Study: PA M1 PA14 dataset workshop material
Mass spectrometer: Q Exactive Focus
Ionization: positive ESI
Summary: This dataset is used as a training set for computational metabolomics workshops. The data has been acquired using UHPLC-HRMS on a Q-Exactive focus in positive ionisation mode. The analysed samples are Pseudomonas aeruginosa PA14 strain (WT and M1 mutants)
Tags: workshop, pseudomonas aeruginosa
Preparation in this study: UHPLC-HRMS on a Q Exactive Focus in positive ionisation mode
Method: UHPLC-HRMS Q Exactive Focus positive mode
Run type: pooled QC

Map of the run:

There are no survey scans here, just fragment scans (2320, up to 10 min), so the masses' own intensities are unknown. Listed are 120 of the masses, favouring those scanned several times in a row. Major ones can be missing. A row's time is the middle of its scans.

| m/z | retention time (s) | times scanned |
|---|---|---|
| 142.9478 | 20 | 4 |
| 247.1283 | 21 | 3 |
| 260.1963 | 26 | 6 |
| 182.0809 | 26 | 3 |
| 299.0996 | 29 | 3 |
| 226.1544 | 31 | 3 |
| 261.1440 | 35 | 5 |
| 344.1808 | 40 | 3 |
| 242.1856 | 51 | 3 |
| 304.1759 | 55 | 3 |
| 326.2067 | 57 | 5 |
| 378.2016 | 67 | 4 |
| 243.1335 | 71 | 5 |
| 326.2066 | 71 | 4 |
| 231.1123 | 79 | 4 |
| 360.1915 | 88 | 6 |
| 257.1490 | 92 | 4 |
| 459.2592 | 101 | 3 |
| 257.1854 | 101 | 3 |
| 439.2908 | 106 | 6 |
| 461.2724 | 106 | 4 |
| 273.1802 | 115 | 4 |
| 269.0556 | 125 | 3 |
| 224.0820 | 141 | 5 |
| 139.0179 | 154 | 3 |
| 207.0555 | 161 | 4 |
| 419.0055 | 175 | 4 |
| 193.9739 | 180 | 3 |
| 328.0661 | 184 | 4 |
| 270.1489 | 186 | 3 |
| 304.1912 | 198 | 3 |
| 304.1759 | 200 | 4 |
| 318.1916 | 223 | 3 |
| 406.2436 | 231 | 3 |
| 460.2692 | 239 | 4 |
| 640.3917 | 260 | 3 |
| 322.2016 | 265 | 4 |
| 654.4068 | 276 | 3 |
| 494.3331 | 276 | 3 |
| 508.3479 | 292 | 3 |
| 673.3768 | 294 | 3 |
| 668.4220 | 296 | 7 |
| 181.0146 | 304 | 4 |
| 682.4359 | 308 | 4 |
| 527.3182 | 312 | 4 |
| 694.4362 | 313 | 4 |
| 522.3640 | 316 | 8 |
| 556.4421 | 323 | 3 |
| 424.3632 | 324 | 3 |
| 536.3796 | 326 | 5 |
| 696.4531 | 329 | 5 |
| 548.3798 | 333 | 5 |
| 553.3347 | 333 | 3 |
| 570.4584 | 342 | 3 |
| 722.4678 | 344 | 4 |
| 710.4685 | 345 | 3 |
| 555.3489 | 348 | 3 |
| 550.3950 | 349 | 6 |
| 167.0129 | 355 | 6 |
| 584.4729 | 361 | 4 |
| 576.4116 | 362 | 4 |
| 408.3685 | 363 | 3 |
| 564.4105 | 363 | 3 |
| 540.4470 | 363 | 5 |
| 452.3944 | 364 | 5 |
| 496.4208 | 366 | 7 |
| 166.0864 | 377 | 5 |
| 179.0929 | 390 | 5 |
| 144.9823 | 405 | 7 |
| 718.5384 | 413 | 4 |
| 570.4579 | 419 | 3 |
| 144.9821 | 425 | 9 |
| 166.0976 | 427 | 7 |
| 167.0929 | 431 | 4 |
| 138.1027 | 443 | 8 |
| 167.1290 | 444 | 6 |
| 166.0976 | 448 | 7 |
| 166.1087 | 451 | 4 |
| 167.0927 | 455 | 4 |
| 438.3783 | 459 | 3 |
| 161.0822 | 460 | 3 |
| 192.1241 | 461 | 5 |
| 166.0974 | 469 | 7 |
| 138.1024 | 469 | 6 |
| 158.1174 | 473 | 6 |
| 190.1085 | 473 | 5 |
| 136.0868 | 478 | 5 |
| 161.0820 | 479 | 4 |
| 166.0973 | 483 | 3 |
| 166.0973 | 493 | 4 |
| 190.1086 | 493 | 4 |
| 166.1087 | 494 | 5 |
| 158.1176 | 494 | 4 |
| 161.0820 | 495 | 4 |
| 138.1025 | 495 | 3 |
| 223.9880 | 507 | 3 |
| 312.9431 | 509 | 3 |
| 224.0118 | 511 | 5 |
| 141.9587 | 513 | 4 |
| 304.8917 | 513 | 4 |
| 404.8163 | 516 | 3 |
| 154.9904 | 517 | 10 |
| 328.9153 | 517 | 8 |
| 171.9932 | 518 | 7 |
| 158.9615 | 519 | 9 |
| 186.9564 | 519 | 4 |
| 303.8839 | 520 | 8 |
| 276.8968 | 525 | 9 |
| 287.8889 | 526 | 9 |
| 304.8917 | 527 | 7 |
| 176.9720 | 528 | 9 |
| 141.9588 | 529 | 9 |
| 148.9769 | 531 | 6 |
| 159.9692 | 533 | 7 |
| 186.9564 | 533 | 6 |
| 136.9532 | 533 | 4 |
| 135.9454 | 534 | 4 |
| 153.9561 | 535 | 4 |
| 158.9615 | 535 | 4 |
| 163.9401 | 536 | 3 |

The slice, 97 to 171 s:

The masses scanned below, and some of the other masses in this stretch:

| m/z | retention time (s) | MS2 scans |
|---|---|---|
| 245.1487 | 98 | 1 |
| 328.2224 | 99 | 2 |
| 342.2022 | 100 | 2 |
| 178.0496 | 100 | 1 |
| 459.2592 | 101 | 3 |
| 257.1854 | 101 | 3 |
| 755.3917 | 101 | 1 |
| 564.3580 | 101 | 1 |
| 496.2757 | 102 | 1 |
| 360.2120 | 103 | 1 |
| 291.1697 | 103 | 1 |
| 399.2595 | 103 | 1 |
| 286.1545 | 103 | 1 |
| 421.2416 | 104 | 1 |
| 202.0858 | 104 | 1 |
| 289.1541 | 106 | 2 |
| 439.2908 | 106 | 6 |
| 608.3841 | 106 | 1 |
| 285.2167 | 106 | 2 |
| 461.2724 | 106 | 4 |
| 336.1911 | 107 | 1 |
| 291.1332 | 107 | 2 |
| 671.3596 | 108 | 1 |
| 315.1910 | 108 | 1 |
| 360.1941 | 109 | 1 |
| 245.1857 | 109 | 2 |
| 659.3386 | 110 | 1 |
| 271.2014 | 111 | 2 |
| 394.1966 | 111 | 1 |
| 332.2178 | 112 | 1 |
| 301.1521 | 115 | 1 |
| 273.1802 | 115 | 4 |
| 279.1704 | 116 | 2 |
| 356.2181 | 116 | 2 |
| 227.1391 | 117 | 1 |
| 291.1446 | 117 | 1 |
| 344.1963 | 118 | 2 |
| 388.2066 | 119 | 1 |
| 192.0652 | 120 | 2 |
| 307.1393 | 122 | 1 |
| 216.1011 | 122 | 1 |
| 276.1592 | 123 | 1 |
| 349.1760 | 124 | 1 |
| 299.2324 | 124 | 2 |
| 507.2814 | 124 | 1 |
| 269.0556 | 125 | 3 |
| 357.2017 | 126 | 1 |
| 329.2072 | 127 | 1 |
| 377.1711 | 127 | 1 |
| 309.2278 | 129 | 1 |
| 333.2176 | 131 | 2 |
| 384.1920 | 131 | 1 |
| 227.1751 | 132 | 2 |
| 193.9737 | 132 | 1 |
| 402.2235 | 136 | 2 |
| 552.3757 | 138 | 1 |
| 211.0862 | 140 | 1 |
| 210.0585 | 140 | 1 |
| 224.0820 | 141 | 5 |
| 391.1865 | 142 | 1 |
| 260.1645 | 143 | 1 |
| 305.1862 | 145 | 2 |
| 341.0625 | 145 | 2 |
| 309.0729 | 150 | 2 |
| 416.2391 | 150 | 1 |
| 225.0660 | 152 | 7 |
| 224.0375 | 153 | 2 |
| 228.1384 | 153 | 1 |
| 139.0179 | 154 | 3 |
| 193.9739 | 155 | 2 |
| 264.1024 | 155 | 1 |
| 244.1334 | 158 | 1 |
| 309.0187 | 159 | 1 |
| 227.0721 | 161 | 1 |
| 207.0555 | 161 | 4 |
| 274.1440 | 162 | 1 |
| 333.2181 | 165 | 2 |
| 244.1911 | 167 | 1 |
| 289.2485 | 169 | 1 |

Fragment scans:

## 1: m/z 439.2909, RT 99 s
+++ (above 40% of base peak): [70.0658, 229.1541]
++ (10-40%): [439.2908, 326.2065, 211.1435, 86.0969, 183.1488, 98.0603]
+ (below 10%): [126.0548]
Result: Likely formula C22H38N4O5 ([M+H]+, ion C22H39N4O5+). Confidence 1.00. Likely class: Polypeptides.
Possible structures for C22H38N4O5 [M+H]+ (probability):
CC(C)CC(N)C(=O)N1CCCC1C(=O)N1CCCC1C(=O)NC(CC(C)C)C(=O)O 0.04
CCC(C)C(NC(=O)C1CCCN1C(=O)C1CCCN1C(=O)C(N)CC(C)C)C(=O)O (in silico) 0.04
CCC(C)C(N)C(=O)N1CCCC1C(=O)N1CCCC1C(=O)NC(C(=O)O)C(C)CC (in silico) 0.03
CCC(C)C(N)C(=O)N1CCCC1C(=O)N1CCCC1C(=O)NC(CC(C)C)C(=O)O (in silico) 0.03
something else 0.86
Peak assignments:
439.2908 precursor
326.2065 C16H28N3O4+
229.1541 C11H21N2O3+
211.1435 C11H19N2O2+
183.1488 C10H19N2O+
126.0548 C6H8NO2+
98.0603 C5H8NO+
86.0969 C5H12N+
70.0658 C4H8N+

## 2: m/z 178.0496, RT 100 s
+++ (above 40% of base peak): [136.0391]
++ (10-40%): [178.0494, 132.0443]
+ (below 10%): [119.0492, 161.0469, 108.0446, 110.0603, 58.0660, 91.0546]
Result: Likely formula C9H7NO3 ([M+H]+, ion C9H8NO3+). Confidence 0.90.
Possible structures for C9H7NO3 [M+H]+ (probability):
1,4-dihydroxyquinolin-2-one, O=c1cc(O)c2ccccc2n1O 0.19
4,6-dihydroxy-1H-quinolin-2-one, O=c1cc(O)c2cc(O)ccc2[nH]1 0.03
something else 0.78
Peak assignments:
178.0494 precursor
136.0391 C7H6NO2+ (loss of C2H2O)
132.0443 C8H6NO+ (loss of CH2O2)
119.0492 C8H7O+ (loss of CHNO2)

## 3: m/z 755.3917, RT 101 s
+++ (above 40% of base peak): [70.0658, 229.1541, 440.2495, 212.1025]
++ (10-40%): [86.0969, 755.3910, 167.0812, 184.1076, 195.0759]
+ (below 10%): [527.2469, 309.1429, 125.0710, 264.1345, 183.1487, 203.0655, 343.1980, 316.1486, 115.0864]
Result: Likely formula C33H54N8O12 ([M+H]+, ion C33H55N8O12+). Confidence 0.94.
Peak assignments:
755.3910 precursor
264.1345 C13H18N3O3+
229.1541 C11H21N2O3+
212.1025 C9H14N3O3+
195.0759 C9H11N2O3+
184.1076 C8H14N3O2+
167.0812 C8H11N2O2+
125.0710 C6H9N2O+
86.0969 C5H12N+
70.0658 C4H8N+

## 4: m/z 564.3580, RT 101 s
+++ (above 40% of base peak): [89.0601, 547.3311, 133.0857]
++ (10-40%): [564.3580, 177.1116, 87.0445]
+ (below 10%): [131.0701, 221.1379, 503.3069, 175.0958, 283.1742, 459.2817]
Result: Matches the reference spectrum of dodecaethylene glycol. Formula C24H50O13, ion [M+NH4]+, structure OCCOCCOCCOCCOCCOCCOCCOCCOCCOCCOCCOCCO. Compound class: Organooxygen compounds.
Peak assignments:
564.3580 precursor
547.3311 C24H51O13+ (loss of NH3)
503.3069 C22H47O12+ (*OCCOCCOCCOCCOCCOCCOCCOCCOCCOCCOCCO)
221.1379 C10H21O5+ (*CCOCCOCCOCCOCCO)
177.1116 C8H17O4+ (*CCOCCOCCOCCO)
175.0958 C8H15O4+
133.0857 C6H13O3+ (*CCOCCOCCO)
131.0701 C6H11O3+
89.0601 C4H9O2+ (*CCOCCO)
87.0445 C4H7O2+

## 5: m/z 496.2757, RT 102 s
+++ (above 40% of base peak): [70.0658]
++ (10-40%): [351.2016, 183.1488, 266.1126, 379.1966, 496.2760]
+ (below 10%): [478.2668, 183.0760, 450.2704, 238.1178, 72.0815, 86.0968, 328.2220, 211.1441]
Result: Likely formula C23H37N5O7 ([M+H]+, ion C23H38N5O7+). Confidence 0.94.
Possible structures for C23H37N5O7 [M+H]+ (probability):
CCC(C)C(NC(=O)C1CCCN1C(=O)CNC(=O)C1CCC(=O)N1)C(=O)NC(C(=O)O)C(C)C (in silico) 0.08
CC(C)CC(NC(=O)C1CCCN1C(=O)CNC(=O)C1CCC(=O)N1)C(=O)NC(C(=O)O)C(C)C (in silico) 0.06
something else 0.86
Peak assignments:
496.2760 precursor
478.2668 C23H36N5O6+ (loss of H2O)
379.1966 C18H27N4O5+
351.2016 C17H27N4O4+
266.1126 C12H16N3O4+
183.1488 C10H19N2O+
183.0760 C8H11N2O3+
70.0658 C4H8N+

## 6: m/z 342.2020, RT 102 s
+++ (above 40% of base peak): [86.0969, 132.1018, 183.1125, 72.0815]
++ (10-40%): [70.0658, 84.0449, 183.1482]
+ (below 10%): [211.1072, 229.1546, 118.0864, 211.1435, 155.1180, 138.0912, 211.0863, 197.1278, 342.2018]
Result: Likely formula C16H27N3O5 ([M+H]+, ion C16H28N3O5+). Confidence 0.82. Likely class: Carboxylic acids and derivatives.
Possible structures for C16H27N3O5 [M+H]+ (probability):
CC(C)CC(NC(=O)C(NC(=O)C1CCC(=O)N1)C(C)C)C(=O)O (in silico) 0.09
CCC(C)C(NC(=O)C(NC(=O)C1CCC(=O)N1)C(C)C)C(=O)O (in silico) 0.04
something else 0.87
Peak assignments:
342.2018 precursor
229.1546 C11H21N2O3+
211.1435 C11H19N2O2+
211.1072 C10H15N2O3+
183.1125 C9H15N2O2+
155.1180 C8H15N2O+
138.0912 C8H12NO+
132.1018 C6H14NO2+
118.0864 C5H12NO2+
86.0969 C5H12N+
84.0449 C4H6NO+
72.0815 C4H10N+
70.0658 C4H8N+

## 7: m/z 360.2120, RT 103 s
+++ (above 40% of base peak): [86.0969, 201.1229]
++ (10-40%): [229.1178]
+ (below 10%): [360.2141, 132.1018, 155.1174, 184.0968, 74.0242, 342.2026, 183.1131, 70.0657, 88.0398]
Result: [M+H]+ of C16H29N3O6; a weak lead is Asp-Ile-Ile, CCC(C)C(NC(=O)C(NC(=O)C(N)CC(=O)O)C(C)CC)C(=O)O or something close to it. Confidence 0.51.
Peak assignments:
360.2141 precursor
229.1178 C10H17N2O4+
201.1229 C9H17N2O3+
184.0968 C9H14NO3+
155.1174 C8H15N2O+
132.1018 C6H14NO2+
86.0969 C5H12N+
74.0242 C2H4NO2+

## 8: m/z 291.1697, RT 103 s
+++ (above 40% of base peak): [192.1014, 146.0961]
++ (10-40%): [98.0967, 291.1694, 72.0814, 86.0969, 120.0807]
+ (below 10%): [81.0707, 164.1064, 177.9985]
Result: Likely formula C16H22N2O3 ([M+H]+, ion C16H23N2O3+). Confidence 0.89.
Peak assignments:
291.1694 precursor
192.1014 C11H14NO2+ (loss of C5H9NO)
146.0961 C10H12N+
120.0807 C8H10N+
98.0967 C6H12N+
86.0969 C5H12N+
72.0814 C4H10N+

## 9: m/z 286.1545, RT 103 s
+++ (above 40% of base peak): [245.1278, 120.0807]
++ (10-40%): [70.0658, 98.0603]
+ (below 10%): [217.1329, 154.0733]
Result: Ion formula probably C16H20N3O2+. Confidence 0.79.
Peak assignments:
245.1278 C14H17N2O2+ (loss of C2H3N)
217.1329 C13H17N2O+ (loss of C3H3NO)
120.0807 C8H10N+
98.0603 C5H8NO+
70.0658 C4H8N+

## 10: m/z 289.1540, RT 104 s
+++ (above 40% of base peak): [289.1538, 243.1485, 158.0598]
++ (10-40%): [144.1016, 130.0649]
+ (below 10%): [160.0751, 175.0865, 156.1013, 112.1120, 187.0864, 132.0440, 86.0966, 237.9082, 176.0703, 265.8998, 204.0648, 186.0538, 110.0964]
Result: Likely formula C16H20N2O3 ([M+H]+, ion C16H21N2O3+). Confidence 0.82.
Peak assignments:
289.1538 precursor
243.1485 C15H19N2O+ (loss of CH2O2)
187.0864 C11H11N2O+
176.0703 C10H10NO2+
175.0865 C10H11N2O+
160.0751 C10H10NO+
158.0598 C10H8NO+
156.1013 C8H14NO2+
144.1016 C7H14NO2+
132.0440 C8H6NO+
130.0649 C9H8N+
112.1120 C7H14N+
86.0966 C5H12N+

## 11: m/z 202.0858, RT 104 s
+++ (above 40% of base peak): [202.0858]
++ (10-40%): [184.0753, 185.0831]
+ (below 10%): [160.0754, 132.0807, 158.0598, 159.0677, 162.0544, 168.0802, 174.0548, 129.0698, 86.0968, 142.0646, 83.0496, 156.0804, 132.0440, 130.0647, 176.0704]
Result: Formula only (level 4): ion C12H12NO2+; adduct uncertain.
Peak assignments:
202.0858 precursor
185.0831 C12H11NO+•
184.0753 C12H10NO+ (loss of H2O)
174.0548 C10H8NO2+ (loss of C2H4)
162.0544 C9H8NO2+ (loss of C3H4)
160.0754 C10H10NO+ (loss of C2H2O)
159.0677 C10H9NO+•
158.0598 C10H8NO+ (loss of C2H4O)
156.0804 C11H10N+ (loss of CH2O2)
142.0646 C10H8N+ (loss of C2H4O2)
132.0807 C9H10N+ (loss of C3H2O2)
132.0440 C8H6NO+ (loss of C4H6O)
130.0647 C9H8N+ (loss of C3H4O2)
129.0698 C10H9+ (loss of C2H3NO2)
83.0496 C5H7O+

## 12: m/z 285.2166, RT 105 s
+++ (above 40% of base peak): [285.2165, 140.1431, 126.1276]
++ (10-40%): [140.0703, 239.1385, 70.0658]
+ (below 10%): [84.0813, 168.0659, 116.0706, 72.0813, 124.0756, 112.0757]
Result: Ion formula C15H29N2O3+; adduct and structure open. Confidence 0.99. Likely class: Carboxylic acids and derivatives.
Peak assignments:
285.2165 precursor
140.1431 C9H18N+
140.0703 C7H10NO2+
126.1276 C8H16N+
84.0813 C5H10N+
70.0658 C4H8N+

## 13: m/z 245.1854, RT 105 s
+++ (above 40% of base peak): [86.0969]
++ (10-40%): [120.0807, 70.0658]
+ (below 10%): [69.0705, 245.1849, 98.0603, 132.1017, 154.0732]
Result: Likely formula C12H24N2O3 ([M+H]+, ion C12H25N2O3+). Confidence 0.99. Likely class: Carboxylic acids and derivatives.
Possible structures for C12H24N2O3 [M+H]+ (probability):
Isoleucylisoleucine, CCC(C)C(N)C(=O)NC(C(=O)O)C(C)CC 0.08
H-Leu-Ile-OH, CCC(C)C(NC(=O)C(N)CC(C)C)C(=O)O 0.06
Leucylleucine, CC(C)CC(N)C(=O)NC(CC(C)C)C(=O)O 0.05
H-Ile-Leu-OH, CCC(C)C(N)C(=O)NC(CC(C)C)C(=O)O 0.04
something else 0.77
Peak assignments:
245.1849 precursor
120.0807 C8H10N+
86.0969 C5H12N+
70.0658 C4H8N+
69.0705 C5H9+

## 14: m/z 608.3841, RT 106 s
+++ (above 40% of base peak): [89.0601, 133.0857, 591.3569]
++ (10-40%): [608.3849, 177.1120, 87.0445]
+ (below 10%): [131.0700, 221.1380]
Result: C26H54O14, [M+NH4]+: HO-PEG13-OH or an isomer (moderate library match). C(O)COCCOCCOCCOCCOCCOCCOCCOCCOCCOCCOCCOCCO.
Peak assignments:
608.3849 precursor
221.1380 C10H21O5+
177.1120 C8H17O4+
133.0857 C6H13O3+
89.0601 C4H9O2+
87.0445 C4H7O2+

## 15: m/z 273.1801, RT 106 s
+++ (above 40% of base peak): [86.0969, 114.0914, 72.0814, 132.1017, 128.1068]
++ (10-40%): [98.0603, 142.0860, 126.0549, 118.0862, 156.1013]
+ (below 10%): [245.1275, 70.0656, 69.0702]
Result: Likely formula C13H24N2O4 ([M+H]+, ion C13H25N2O4+). Confidence 0.99. Likely class: Carboxylic acids and derivatives.
Possible structures for C13H24N2O4 [M+H]+ (probability):
CC(=O)NC(CC(C)C)C(=O)NC(C(=O)O)C(C)C 0.05
CCC(C)C(NC(C)=O)C(=O)NC(C(=O)O)C(C)C (in silico) 0.05
CC(=O)NC(C(=O)NC(CC(C)C)C(=O)O)C(C)C 0.04
something else 0.86
Peak assignments:
156.1013 C8H14NO2+
142.0860 C7H12NO2+
132.1017 C6H14NO2+
128.1068 C7H14NO+
126.0549 C6H8NO2+
118.0862 C5H12NO2+
114.0914 C6H12NO+
98.0603 C5H8NO+
86.0969 C5H12N+
72.0814 C4H10N+

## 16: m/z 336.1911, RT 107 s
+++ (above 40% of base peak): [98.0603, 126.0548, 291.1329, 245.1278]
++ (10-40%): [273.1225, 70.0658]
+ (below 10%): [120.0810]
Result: Ion formula C17H26N3O4+; adduct and structure open. Confidence 0.98.
Peak assignments:
291.1329 C15H19N2O4+ (loss of C2H7N)
273.1225 C15H17N2O3+
245.1278 C14H17N2O2+ (loss of C3H9NO2)
126.0548 C6H8NO2+
120.0810 C8H10N+
98.0603 C5H8NO+
70.0658 C4H8N+

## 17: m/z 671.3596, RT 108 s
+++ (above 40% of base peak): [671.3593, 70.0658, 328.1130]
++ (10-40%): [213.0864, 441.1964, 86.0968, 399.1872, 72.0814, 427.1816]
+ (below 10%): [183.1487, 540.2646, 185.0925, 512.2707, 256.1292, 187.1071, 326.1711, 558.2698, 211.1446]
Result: Likely formula C30H50N6O11 ([M+H]+, ion C30H51N6O11+). Confidence 0.98.
Peak assignments:
671.3593 precursor
540.2646 C24H38N5O9+
512.2707 C23H38N5O8+
441.1964 C19H29N4O8+
427.1816 C18H27N4O8+
326.1711 C15H24N3O5+
256.1292 C11H18N3O4+
213.0864 C9H13N2O4+
187.1071 C8H15N2O3+
185.0925 C8H13N2O3+
183.1487 C10H19N2O+
86.0968 C5H12N+
72.0814 C4H10N+
70.0658 C4H8N+

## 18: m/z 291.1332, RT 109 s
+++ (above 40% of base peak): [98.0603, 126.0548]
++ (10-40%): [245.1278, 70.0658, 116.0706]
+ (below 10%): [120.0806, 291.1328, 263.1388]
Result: Ion formula C15H19N2O4+; adduct and structure open. Confidence 1.00. Likely class: Carboxylic acids and derivatives.
Peak assignments:
291.1328 precursor
245.1278 C14H17N2O2+ (loss of CH2O2)
126.0548 C6H8NO2+
120.0806 C8H10N+
116.0706 C5H10NO2+
98.0603 C5H8NO+
70.0658 C4H8N+

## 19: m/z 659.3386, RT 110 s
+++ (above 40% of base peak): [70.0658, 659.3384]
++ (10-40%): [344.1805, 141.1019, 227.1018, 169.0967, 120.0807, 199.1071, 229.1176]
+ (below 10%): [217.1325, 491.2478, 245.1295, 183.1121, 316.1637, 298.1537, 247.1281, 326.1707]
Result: Likely formula C32H46N6O9 ([M+H]+, ion C32H47N6O9+). Confidence 1.00. Likely class: Carboxylic acids and derivatives.
Possible structures for C32H46N6O9 [M+H]+ (probability):
CC(N)C(=O)N1CCCC1C(=O)NC(Cc1ccccc1)C(=O)N1CCCC1C(=O)NC(CCC(=O)O)C(=O)NC(C(=O)O)C(C)C (in silico) 0.24
something else 0.76
Peak assignments:
659.3384 precursor
491.2478 C19H35N6O9+
229.1176 C10H17N2O4+
227.1018 C10H15N2O4+
199.1071 C9H15N2O3+
183.1121 C9H15N2O2+
169.0967 C8H13N2O2+
141.1019 C7H13N2O+
120.0807 C8H10N+
70.0658 C4H8N+

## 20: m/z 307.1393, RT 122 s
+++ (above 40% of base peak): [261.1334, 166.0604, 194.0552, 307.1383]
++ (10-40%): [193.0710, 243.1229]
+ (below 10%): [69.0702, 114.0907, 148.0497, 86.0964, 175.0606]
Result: Likely formula C14H18N4O4 ([M+H]+, ion C14H19N4O4+). Confidence 0.97. Likely class: Carboxylic acids and derivatives.
Possible structures for C14H18N4O4 [M+H]+ (probability):
CCC(C)C(NC(=O)c1cc(C)c2c(=O)[nH][nH]c2n1)C(=O)O (in silico) 0.14
something else 0.86
Peak assignments:
307.1383 precursor
194.0552 C8H8N3O3+
166.0604 C7H8N3O2+
69.0702 C5H9+

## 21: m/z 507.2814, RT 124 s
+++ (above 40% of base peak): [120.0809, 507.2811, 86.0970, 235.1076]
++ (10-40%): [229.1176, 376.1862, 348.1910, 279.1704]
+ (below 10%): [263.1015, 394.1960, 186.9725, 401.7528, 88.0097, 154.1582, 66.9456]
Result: Likely formula C25H38N4O7 ([M+H]+, ion C25H39N4O7+). Confidence 1.00.
Peak assignments:
507.2811 precursor
394.1960 C19H28N3O6+
376.1862 C19H26N3O5+
348.1910 C18H26N3O4+
279.1704 C15H23N2O3+
235.1076 C12H15N2O3+
229.1176 C10H17N2O4+
120.0809 C8H10N+
86.0970 C5H12N+

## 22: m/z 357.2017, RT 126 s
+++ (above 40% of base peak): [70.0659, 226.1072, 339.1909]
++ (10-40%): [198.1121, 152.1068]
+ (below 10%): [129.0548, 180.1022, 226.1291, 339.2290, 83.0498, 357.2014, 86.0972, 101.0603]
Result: Likely formula C17H28N2O6 ([M+H]+, ion C17H29N2O6+). Confidence 0.99. Likely class: Carboxylic acids and derivatives.
Peak assignments:
357.2014 precursor
339.1909 C17H27N2O5+ (loss of H2O)
226.1072 C11H16NO4+
198.1121 C10H16NO3+
180.1022 C10H14NO2+
152.1068 C9H14NO+
129.0548 C6H9O3+
70.0659 C4H8N+

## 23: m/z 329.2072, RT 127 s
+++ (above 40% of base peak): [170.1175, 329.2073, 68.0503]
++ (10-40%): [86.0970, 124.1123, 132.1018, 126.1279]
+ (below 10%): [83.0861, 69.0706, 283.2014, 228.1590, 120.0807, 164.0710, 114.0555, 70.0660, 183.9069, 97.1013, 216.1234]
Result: Likely formula C16H28N2O5 ([M+H]+, ion C16H29N2O5+). Confidence 0.99. Likely class: Carboxylic acids and derivatives.
Peak assignments:
329.2073 precursor
283.2014 C15H27N2O3+ (loss of CH2O2)
228.1590 C12H22NO3+
170.1175 C9H16NO2+
132.1018 C6H14NO2+
126.1279 C8H16N+
124.1123 C8H14N+
86.0970 C5H12N+
83.0861 C6H11+
69.0706 C5H9+
68.0503 C4H6N+

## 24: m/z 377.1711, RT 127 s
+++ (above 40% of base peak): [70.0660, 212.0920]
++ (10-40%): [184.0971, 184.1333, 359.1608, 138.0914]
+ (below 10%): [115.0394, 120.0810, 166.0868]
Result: Likely formula C19H24N2O6 ([M+H]+, ion C19H25N2O6+). Confidence 0.99.
Possible structures for C19H24N2O6 [M+H]+ (probability):
O=C(O)CCCC(=O)N1CCCC1C(=O)NC(Cc1ccccc1)C(=O)O (in silico) 0.14
something else 0.86
Peak assignments:
359.1608 C19H23N2O5+ (loss of H2O)
212.0920 C10H14NO4+
184.1333 C10H18NO2+
184.0971 C9H14NO3+
138.0914 C8H12NO+
120.0810 C8H10N+
115.0394 C5H7O3+
70.0660 C4H8N+

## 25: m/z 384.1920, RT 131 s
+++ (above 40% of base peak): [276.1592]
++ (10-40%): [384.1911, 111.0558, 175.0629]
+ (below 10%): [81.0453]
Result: Ion formula probably C21H26N3O4+. Confidence 0.51.
Peak assignments:
384.1911 precursor
276.1592 C16H22NO3+
175.0629 C10H9NO2+•
111.0558 C5H7N2O+

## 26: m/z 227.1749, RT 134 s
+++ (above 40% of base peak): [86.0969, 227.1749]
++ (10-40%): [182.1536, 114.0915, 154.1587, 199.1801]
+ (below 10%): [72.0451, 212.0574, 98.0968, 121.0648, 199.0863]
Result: Ion formula C12H23N2O2+; adduct and structure open. Confidence 1.00. Likely class: Carboxylic acids and derivatives.
Peak assignments:
227.1749 precursor
199.1801 C11H23N2O+ (loss of CO)
182.1536 C11H20NO+ (loss of CH3NO)
154.1587 C10H20N+ (loss of C2H3NO2)
114.0915 C6H12NO+
98.0968 C6H12N+
86.0969 C5H12N+
72.0451 C3H6NO+

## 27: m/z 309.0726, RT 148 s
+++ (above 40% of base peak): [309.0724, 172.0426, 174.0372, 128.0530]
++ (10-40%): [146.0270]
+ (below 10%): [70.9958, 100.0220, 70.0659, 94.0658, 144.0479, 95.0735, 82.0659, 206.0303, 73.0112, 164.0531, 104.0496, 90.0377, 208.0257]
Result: [M+H]+ of C14H16N2O2S2; best candidate, uncertain: CN1C(C(=O)O)CSC1C1CSC(c2ccccc2)=N1. Confidence 0.60.
Possible structures for C14H16N2O2S2 [M+H]+ (probability):
CN1C(C(=O)O)CSC1C1CSC(c2ccccc2)=N1 0.60
something else 0.40
Peak assignments:
309.0724 precursor
206.0303 C7H12NO2S2+
174.0372 C10H8NS+
172.0426 C7H10NO2S+
164.0531 C9H10NS+
146.0270 C5H8NO2S+
144.0479 C6H10NOS+
128.0530 C6H10NS+
104.0496 C7H6N+
100.0220 C4H6NS+
94.0658 C6H8N+
82.0659 C5H8N+
73.0112 C3H5S+
70.9958 C3H3S+
70.0659 C4H8N+

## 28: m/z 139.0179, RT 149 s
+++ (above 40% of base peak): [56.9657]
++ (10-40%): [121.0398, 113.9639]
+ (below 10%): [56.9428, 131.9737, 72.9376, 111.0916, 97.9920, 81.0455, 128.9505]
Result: Likely calcium adduct ion: CaC4H7N2O+. Confidence 0.92.

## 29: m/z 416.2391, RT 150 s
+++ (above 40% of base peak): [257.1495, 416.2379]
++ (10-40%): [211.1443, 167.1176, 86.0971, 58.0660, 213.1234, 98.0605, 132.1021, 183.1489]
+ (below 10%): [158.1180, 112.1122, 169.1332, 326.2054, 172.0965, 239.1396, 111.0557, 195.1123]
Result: Ion formula probably C19H34N3O7+. This scan alone may not settle the call. Confidence 0.64.
Peak assignments:
416.2379 precursor
257.1495 C12H21N2O4+
213.1234 C10H17N2O3+
211.1443 C11H19N2O2+
183.1489 C10H19N2O+
169.1332 C9H17N2O+
167.1176 C9H15N2O+
158.1180 C8H16NO2+
132.1021 C6H14NO2+
112.1122 C7H14N+
98.0605 C5H8NO+
86.0971 C5H12N+
58.0660 C3H8N+

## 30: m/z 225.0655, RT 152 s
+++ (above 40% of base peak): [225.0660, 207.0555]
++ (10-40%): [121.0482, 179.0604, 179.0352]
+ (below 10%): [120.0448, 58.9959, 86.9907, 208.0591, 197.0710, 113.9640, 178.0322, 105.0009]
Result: [M+H]+ of C13H8N2O2; best candidate, uncertain: phenazine-1-carboxylic acid, O=C(O)c1cccc2nc3ccccc3nc12. Confidence 0.65.
Possible structures for C13H8N2O2 [M+H]+ (probability):
phenazine-1-carboxylic acid, O=C(O)c1cccc2nc3ccccc3nc12 0.65
something else 0.35
Peak assignments:
225.0660 precursor
207.0555 C13H7N2O+ (loss of H2O)
179.0604 C12H7N2+ (loss of CH2O2)
120.0448 C7H6NO+

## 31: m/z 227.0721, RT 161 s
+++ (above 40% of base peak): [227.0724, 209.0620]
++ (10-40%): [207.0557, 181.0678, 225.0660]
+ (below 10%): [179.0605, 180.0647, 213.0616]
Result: Ion formula C13H9N2O2+; adduct and structure open. The selected precursor is its M+2 isotope peak.

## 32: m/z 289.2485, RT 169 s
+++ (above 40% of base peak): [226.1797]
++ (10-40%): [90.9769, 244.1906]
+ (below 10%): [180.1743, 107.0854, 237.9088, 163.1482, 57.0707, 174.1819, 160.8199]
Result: Ion formula probably C15H33N2O3+. Confidence 0.50.
Peak assignments:
244.1906 C13H26NO3+ (loss of C2H7N)
226.1797 C13H24NO2+
180.1743 C12H22N+

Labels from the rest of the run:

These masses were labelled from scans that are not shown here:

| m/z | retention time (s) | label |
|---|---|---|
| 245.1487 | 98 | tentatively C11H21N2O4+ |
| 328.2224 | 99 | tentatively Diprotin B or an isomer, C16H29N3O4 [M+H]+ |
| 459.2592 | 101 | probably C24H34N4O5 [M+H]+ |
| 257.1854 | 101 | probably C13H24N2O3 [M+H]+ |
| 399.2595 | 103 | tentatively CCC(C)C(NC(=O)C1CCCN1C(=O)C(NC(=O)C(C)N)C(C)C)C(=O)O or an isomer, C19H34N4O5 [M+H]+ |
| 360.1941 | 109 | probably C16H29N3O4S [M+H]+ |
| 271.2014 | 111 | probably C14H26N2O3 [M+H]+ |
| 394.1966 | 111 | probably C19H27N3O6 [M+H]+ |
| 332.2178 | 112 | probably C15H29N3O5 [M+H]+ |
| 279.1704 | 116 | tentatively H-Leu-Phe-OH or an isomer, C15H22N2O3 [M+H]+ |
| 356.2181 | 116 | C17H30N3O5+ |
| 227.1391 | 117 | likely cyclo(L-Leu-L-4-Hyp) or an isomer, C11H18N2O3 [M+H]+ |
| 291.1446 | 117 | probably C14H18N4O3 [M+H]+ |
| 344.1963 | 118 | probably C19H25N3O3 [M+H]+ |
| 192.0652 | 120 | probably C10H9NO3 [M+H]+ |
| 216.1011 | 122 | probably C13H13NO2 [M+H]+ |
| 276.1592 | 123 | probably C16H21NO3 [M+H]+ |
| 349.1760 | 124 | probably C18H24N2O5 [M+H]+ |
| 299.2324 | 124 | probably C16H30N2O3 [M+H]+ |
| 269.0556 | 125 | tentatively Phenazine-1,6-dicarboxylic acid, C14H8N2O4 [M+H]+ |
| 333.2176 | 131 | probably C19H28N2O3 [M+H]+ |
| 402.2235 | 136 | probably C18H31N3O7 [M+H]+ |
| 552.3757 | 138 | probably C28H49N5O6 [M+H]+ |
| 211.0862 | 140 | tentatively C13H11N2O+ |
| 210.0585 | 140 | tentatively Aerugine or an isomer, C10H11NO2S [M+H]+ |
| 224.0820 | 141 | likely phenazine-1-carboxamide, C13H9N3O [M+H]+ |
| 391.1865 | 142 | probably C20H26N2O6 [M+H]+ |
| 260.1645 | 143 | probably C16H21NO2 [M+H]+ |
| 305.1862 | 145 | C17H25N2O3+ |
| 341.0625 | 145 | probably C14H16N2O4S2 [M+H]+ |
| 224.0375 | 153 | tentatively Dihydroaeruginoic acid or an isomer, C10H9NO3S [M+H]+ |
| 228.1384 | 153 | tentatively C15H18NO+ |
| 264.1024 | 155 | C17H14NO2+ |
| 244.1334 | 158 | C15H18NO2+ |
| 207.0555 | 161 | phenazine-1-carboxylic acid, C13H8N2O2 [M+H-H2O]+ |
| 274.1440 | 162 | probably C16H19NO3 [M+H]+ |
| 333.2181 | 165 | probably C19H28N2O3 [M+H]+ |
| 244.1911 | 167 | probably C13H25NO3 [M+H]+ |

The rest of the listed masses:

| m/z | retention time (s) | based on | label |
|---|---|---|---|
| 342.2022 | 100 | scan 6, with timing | probably [M+H-H2O]+ of the molecule that gives 360.2120 (tentatively Asp-Ile-Ile or an isomer) |
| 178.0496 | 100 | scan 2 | probably C9H7NO3 [M+H]+ |
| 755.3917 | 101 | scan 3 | probably C33H54N8O12 [M+H]+ |
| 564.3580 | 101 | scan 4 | putatively dodecaethylene glycol, C24H50O13 [M+NH4]+, usually a lab contaminant |
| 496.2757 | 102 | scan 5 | probably C23H37N5O7 [M+H]+ |
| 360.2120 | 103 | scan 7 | tentatively Asp-Ile-Ile or an isomer, C16H29N3O6 [M+H]+ |
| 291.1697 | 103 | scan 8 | probably C16H22N2O3 [M+H]+ |
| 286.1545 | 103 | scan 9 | tentatively C16H20N3O2+ |
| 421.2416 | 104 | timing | probably [M+Na]+ of the molecule that gives 399.2595 (C19H34N4O5) |
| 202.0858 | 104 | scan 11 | C12H12NO2+ |
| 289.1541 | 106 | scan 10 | probably C16H20N2O3 [M+H]+ |
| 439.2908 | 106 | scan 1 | probably C22H38N4O5 [M+H]+ |
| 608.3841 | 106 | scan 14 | tentatively HO-PEG13-OH or an isomer, C26H54O14 [M+NH4]+, usually a lab contaminant |
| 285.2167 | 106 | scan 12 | C15H29N2O3+ |
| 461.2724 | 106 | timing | probably [M+Na]+ of the molecule that gives 439.2908 (C22H38N4O5) |
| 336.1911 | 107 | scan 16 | C17H26N3O4+ |
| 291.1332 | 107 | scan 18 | C15H19N2O4+ |
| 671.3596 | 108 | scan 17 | probably C30H50N6O11 [M+H]+ |
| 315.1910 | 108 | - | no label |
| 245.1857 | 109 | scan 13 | probably C12H24N2O3 [M+H]+ |
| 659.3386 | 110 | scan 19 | probably C32H46N6O9 [M+H]+ |
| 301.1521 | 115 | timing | probably [M+Na]+ of the molecule that gives 279.1704 (tentatively H-Leu-Phe-OH or an isomer) |
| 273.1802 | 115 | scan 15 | probably C13H24N2O4 [M+H]+ |
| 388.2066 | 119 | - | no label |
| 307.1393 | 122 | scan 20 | probably C14H18N4O4 [M+H]+ |
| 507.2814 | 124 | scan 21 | probably C25H38N4O7 [M+H]+ |
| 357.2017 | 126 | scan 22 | probably C17H28N2O6 [M+H]+ |
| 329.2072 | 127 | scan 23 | probably C16H28N2O5 [M+H]+ |
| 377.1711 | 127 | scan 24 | probably C19H24N2O6 [M+H]+ |
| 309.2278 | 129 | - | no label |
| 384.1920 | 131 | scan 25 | tentatively C21H26N3O4+ |
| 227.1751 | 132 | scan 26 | C12H23N2O2+ |
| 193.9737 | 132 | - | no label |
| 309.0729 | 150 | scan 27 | tentatively CN1C(C(=O)O)CSC1C1CSC(c2ccccc2)=N1, C14H16N2O2S2 [M+H]+ |
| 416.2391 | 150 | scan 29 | tentatively C19H34N3O7+ |
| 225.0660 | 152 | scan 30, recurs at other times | tentatively phenazine-1-carboxylic acid, C13H8N2O2 [M+H]+ (perhaps background, or a peak's tail) |
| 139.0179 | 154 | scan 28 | probably a calcium adduct ion |
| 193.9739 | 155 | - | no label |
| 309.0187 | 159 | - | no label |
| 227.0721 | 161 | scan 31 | perhaps an isotope peak of C13H9N2O2+ |
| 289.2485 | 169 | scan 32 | tentatively C15H33N2O3+ |

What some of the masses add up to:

- At 103 s, 2 masses probably come from one molecule, tentatively Asp-Ile-Ile or an isomer (C16H29N3O6): 360.2120 [M+H]+ and 342.2022 [M+H-H2O]+.
- At 103 s, 2 masses probably come from one molecule, tentatively CCC(C)C(NC(=O)C1CCCN1C(=O)C(NC(=O)C(C)N)C(C)C)C(=O)O or an isomer (C19H34N4O5): 399.2595 [M+H]+ and 421.2416 [M+Na]+.
- At 106 s, 2 masses probably come from one molecule, C22H38N4O5: 439.2908 [M+H]+ and 461.2724 [M+Na]+.
- At 116 s, 2 masses probably come from one molecule, tentatively H-Leu-Phe-OH or an isomer (C15H22N2O3): 279.1704 [M+H]+ and 301.1521 [M+Na]+.